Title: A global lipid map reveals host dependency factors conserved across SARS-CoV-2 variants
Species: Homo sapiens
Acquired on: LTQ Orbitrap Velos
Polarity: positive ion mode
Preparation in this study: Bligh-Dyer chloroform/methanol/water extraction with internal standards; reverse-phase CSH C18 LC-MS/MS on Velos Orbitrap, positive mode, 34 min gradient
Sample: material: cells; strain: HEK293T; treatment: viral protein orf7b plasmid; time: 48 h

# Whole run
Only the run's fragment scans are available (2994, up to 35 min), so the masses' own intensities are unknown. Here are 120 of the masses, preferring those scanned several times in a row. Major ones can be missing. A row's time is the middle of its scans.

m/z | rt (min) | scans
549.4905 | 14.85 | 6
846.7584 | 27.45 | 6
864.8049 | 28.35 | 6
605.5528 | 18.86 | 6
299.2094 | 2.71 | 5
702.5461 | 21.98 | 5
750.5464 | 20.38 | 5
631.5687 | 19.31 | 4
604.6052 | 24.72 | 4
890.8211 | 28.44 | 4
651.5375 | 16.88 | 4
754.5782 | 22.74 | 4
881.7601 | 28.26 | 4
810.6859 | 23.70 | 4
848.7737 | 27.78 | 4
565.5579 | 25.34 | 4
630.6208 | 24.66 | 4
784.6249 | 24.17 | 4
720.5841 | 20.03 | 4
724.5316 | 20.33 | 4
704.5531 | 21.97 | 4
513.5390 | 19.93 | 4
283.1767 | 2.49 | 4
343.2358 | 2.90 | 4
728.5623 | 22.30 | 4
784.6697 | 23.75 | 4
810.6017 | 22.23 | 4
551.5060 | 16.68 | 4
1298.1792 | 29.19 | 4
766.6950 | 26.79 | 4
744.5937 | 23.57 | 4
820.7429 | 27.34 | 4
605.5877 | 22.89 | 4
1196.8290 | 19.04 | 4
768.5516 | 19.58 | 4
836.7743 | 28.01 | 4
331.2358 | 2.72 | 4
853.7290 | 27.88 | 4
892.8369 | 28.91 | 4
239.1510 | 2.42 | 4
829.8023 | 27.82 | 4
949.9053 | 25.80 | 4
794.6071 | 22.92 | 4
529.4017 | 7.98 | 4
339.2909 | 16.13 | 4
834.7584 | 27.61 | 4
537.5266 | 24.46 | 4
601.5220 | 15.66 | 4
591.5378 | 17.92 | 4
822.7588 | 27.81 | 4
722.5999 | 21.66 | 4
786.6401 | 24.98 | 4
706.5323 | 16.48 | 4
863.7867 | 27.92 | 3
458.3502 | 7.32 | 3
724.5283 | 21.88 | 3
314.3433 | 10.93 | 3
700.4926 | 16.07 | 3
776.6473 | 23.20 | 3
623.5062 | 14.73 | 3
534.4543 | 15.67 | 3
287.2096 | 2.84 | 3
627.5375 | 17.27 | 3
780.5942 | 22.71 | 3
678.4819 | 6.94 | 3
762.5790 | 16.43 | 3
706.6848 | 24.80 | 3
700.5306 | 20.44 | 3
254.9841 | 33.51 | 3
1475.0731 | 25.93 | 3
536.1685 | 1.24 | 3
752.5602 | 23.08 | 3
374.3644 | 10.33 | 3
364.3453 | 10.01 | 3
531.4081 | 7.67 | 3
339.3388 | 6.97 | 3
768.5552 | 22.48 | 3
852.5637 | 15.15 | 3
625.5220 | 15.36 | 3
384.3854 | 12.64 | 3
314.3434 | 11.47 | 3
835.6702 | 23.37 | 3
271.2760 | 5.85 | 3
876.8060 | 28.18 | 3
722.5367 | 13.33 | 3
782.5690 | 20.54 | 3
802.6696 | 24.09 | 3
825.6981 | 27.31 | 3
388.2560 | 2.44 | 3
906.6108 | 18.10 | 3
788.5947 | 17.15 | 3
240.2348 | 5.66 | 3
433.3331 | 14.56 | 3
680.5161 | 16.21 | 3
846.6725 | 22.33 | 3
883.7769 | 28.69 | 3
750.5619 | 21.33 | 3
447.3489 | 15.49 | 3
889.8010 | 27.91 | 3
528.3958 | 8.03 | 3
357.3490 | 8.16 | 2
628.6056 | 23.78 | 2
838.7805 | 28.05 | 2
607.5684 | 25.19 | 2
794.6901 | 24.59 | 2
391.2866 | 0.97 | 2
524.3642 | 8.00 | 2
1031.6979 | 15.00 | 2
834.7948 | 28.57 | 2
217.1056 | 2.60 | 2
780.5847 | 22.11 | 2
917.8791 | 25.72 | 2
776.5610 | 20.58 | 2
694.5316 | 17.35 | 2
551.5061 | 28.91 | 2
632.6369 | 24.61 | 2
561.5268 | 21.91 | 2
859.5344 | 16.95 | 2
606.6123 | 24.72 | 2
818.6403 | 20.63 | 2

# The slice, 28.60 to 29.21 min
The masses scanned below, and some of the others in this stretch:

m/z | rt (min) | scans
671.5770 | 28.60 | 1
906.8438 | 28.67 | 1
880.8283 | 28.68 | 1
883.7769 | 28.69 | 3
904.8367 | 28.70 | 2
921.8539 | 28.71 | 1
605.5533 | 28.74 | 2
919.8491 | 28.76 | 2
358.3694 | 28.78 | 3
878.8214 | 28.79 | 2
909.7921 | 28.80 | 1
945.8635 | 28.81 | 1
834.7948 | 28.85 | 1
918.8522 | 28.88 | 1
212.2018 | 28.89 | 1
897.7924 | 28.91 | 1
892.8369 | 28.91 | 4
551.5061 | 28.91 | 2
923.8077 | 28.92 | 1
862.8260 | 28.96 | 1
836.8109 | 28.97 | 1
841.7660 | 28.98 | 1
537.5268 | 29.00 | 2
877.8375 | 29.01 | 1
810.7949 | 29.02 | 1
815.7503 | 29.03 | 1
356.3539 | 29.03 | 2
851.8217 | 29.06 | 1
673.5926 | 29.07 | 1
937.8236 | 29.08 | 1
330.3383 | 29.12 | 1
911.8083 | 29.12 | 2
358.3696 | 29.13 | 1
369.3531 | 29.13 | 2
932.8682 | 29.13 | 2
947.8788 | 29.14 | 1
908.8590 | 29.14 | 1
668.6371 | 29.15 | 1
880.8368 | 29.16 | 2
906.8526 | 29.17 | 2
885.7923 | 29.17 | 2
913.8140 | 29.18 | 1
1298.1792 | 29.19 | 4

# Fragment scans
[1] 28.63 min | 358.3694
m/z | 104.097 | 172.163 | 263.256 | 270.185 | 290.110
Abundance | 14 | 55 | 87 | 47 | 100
Ion formula C22H48NO2+; adduct and structure open. Much of the strong signal is not assigned to this ion.

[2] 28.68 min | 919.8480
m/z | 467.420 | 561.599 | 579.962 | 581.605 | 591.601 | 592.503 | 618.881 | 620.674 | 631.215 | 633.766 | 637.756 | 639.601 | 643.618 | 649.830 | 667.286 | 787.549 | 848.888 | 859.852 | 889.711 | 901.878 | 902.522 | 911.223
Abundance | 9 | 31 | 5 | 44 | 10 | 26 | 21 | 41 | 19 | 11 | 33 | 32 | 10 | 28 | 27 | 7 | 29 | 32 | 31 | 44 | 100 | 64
Ion formula probably C57H111N2O6+. This ion alone may not settle the call.

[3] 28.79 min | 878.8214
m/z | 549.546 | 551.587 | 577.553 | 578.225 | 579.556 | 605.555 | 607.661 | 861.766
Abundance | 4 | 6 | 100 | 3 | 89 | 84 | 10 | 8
Ion formula C55H108NO6+; adduct and structure open. A better scan would help confirm this.

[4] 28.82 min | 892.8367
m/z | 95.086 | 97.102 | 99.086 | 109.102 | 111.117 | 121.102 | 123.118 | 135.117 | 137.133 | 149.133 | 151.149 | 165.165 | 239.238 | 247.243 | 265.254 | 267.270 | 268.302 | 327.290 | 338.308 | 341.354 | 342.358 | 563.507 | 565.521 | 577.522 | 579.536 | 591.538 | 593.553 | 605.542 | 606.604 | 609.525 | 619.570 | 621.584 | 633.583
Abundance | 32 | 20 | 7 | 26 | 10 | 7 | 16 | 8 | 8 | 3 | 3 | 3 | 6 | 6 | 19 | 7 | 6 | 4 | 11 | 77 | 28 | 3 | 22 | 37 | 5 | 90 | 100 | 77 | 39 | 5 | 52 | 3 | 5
Ion formula C56H110NO6+; adduct and structure open. Estimated probability 1.00.
Peaks:
619.570 C40H75O4+
605.542 C38H71NO4+•
593.553 C38H73O4+
591.538 C38H71O4+
579.536 C37H71O4+
577.522 C37H69O4+
565.521 C36H69O4+
338.308 C21H40NO2+
268.302 C18H38N+
267.270 C18H35O+
265.254 C18H33O+
247.243 C18H31+
239.238 C16H31O+
137.133 C10H17+
135.117 C10H15+
123.118 C9H15+
121.102 C9H13+
111.117 C8H15+
109.102 C8H13+
97.102 C7H13+
95.086 C7H11+

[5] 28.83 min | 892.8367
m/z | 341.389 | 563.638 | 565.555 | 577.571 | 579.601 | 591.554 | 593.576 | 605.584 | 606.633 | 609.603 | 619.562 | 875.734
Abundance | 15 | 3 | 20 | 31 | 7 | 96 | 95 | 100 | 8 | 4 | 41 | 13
Ion formula probably C56H110NO6+.

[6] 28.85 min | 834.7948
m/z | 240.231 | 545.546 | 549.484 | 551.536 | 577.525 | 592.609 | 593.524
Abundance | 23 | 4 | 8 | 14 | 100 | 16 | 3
Ion formula probably C53H104NO5+. A better scan would help confirm this. Much of the strong signal is not assigned to this ion.

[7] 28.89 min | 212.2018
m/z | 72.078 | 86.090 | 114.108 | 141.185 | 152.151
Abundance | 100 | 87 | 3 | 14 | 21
Ion formula probably C13H26NO+. A better scan would help confirm this. Much of the strong signal is not assigned to this ion.

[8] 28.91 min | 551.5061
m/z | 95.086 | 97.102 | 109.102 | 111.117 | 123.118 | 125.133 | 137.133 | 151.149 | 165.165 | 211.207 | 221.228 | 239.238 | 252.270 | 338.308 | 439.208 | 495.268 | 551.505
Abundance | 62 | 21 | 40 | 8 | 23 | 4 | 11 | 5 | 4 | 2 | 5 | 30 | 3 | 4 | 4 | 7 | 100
Ion formula C35H67O4+; adduct and structure open. Estimated probability 1.00.
Peaks:
551.505 C35H67O4+ precursor
239.238 C16H31O+
221.228 C16H29+
165.165 C12H21+
151.149 C11H19+
137.133 C10H17+
125.133 C9H17+
123.118 C9H15+
111.117 C8H15+
109.102 C8H13+
97.102 C7H13+
95.086 C7H11+

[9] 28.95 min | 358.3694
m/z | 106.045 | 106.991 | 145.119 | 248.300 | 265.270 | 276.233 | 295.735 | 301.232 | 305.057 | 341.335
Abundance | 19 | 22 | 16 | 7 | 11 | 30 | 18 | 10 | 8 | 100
Ion formula probably C22H48NO2+.

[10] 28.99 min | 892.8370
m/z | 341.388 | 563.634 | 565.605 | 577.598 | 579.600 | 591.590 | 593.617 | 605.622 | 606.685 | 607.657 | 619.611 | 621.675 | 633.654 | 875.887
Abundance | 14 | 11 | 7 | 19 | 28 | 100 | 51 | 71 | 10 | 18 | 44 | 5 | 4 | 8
Ion formula probably C56H110NO6+. A better scan would help confirm this.

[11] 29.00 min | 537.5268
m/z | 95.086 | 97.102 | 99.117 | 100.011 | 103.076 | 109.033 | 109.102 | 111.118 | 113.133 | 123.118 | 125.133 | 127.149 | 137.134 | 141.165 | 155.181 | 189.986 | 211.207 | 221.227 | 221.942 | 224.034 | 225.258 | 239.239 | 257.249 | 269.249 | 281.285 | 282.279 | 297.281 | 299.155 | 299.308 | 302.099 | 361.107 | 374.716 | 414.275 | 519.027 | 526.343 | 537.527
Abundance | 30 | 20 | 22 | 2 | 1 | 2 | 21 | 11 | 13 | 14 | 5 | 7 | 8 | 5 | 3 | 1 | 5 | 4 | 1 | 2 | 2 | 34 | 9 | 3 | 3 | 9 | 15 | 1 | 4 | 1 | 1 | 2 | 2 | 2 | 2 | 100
Candidate ion formulas, none certain: C35H69O3+, score 0.87. Top candidate: [M+H]+ of C35H68O3. Under C35H69O3+: peaks explained: 297.281 C19H37O2+, 281.285 C19H37O+, 269.249 C17H33O2+, 257.249 C16H33O2+, 239.239 C16H31O+, 225.258 C16H33+, 221.227 C16H29+, 211.207 C14H27O+, 155.181 C11H23+, 141.165 C10H21+, 137.134 C10H17+, 127.149 C9H19+, 125.133 C9H17+, 123.118 C9H15+, 113.133 C8H17+, 111.118 C8H15+, 109.102 C8H13+, 103.076 C5H11O2+, 99.117 C7H15+, 97.102 C7H13+, 95.086 C7H11+.

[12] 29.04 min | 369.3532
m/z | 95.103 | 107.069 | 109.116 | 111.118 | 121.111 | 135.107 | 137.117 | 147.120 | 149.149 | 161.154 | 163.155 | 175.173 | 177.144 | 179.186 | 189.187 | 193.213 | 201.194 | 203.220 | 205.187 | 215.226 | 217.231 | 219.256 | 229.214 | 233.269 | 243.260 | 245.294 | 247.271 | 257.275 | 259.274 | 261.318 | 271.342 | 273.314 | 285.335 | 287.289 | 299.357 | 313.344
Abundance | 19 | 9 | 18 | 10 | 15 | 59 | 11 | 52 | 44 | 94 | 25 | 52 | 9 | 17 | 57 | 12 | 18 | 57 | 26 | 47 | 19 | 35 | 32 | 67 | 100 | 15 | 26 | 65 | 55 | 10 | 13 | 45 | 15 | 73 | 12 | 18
Ion formula C27H45+; adduct and structure open. A better scan would help confirm this. Much of the strong signal is not assigned to this ion.

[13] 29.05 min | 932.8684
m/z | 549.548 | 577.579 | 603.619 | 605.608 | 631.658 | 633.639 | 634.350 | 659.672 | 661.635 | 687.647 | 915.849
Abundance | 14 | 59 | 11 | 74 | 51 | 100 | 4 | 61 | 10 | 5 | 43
Ion formula probably C59H114NO6+.

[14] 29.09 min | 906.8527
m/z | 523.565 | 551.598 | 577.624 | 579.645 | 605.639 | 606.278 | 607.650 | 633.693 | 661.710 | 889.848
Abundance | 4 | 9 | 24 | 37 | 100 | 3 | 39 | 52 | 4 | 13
Ion formula probably C57H112NO6+.

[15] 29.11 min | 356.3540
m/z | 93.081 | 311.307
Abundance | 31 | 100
Ion formula C22H46NO2+; adduct and structure open. A better scan would help confirm this.

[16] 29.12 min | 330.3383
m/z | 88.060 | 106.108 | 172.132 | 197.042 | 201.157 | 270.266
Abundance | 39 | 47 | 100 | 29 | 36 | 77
C20H44NO2+; most likely C20H40O2 as [M+NH4]+. No structure assigned. Much of the strong signal is not assigned to this ion.

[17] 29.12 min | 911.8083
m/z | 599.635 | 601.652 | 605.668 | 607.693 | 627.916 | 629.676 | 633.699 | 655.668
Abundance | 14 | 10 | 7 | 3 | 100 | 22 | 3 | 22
Ion formula C57H108NaO6+; adduct and structure open. A better scan would help confirm this.

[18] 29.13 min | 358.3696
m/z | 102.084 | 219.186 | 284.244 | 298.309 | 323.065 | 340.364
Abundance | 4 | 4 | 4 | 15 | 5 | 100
Ion formula probably C22H48NO2+.

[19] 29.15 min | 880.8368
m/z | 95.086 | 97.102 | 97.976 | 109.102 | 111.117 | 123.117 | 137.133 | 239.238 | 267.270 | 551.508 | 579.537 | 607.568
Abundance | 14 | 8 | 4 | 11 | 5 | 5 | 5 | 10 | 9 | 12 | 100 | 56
triacylglycerol; TG 52:0; C55H106O6; [M+NH4]+. Sum composition; the individual chains are not resolved.
Peaks:
607.568 C39H75O4+
579.537 C37H71O4+
551.508 C35H67O4+
267.270 C18H35O+
239.238 C16H31O+
137.133 C10H17+
123.117 C9H15+
111.117 C8H15+
109.102 C8H13+
97.102 C7H13+
95.086 C7H11+

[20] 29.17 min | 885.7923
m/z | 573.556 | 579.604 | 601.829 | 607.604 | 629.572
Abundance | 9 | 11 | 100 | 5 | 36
Comes out with scan 19, and together they fit one molecule, C55H106O6, as [M+NH4]+ there and [M+Na]+ here. That would make the ion C55H106NaO6+.

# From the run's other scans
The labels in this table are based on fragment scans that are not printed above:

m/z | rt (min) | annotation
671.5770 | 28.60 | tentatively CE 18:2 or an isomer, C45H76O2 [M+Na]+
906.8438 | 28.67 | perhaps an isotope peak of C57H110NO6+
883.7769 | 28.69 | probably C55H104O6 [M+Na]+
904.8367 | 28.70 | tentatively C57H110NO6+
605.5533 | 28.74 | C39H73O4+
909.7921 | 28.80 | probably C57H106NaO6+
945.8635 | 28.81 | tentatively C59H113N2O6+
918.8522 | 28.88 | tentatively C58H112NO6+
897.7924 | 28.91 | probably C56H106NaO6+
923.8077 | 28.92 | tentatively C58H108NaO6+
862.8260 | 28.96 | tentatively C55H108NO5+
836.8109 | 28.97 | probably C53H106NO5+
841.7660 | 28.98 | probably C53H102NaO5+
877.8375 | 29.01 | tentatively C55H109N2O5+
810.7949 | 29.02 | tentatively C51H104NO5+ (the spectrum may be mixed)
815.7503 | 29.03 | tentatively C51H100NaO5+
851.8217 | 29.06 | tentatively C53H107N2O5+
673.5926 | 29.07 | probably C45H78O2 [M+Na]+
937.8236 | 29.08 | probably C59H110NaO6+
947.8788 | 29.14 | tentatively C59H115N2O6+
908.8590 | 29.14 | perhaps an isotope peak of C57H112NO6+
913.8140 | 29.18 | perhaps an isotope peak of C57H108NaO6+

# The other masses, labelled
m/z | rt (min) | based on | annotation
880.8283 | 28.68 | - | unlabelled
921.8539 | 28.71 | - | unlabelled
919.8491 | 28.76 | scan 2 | tentatively C57H111N2O6+
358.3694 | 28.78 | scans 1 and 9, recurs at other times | probably C22H48NO2+ (the spectrum may be mixed) (perhaps background, or a peak's tail)
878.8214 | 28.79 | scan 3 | probably C55H108NO6+
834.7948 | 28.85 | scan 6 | tentatively C53H104NO5+ (the spectrum may be mixed)
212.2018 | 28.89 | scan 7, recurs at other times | tentatively C13H26NO+ (the spectrum may be mixed) (perhaps background, or a peak's tail)
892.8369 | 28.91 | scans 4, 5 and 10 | C56H110NO6+
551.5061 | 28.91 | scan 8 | C35H67O4+
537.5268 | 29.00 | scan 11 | unlabelled
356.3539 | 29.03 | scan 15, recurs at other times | probably C22H46NO2+ (perhaps background, or a peak's tail)
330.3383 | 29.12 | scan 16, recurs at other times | probably C20H40O2 [M+NH4]+ (the spectrum may be mixed) (perhaps background, or a peak's tail)
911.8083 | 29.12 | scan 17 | probably C57H108NaO6+
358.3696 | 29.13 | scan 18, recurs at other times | tentatively C22H48NO2+ (perhaps background, or a peak's tail)
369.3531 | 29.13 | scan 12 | probably C27H45+ (the spectrum may be mixed)
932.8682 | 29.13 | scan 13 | tentatively C59H114NO6+
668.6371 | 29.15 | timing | probably [M+NH4]+ of the molecule that gives 673.5926 (C45H78O2)
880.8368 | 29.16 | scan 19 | TG 52:0, C55H106O6 [M+NH4]+
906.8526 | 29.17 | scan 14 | tentatively C57H112NO6+
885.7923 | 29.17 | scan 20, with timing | probably [M+Na]+ of the molecule that gives 880.8368 (TG 52:0)
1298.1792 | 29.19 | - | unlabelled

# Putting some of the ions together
- At 29.07 min, 2 masses probably come from one molecule, C45H78O2: 673.5926 [M+Na]+ and 668.6371 [M+NH4]+.
- At 29.16 min, 2 masses probably come from one molecule, TG 52:0 (C55H106O6): 880.8368 [M+NH4]+ and 885.7923 [M+Na]+.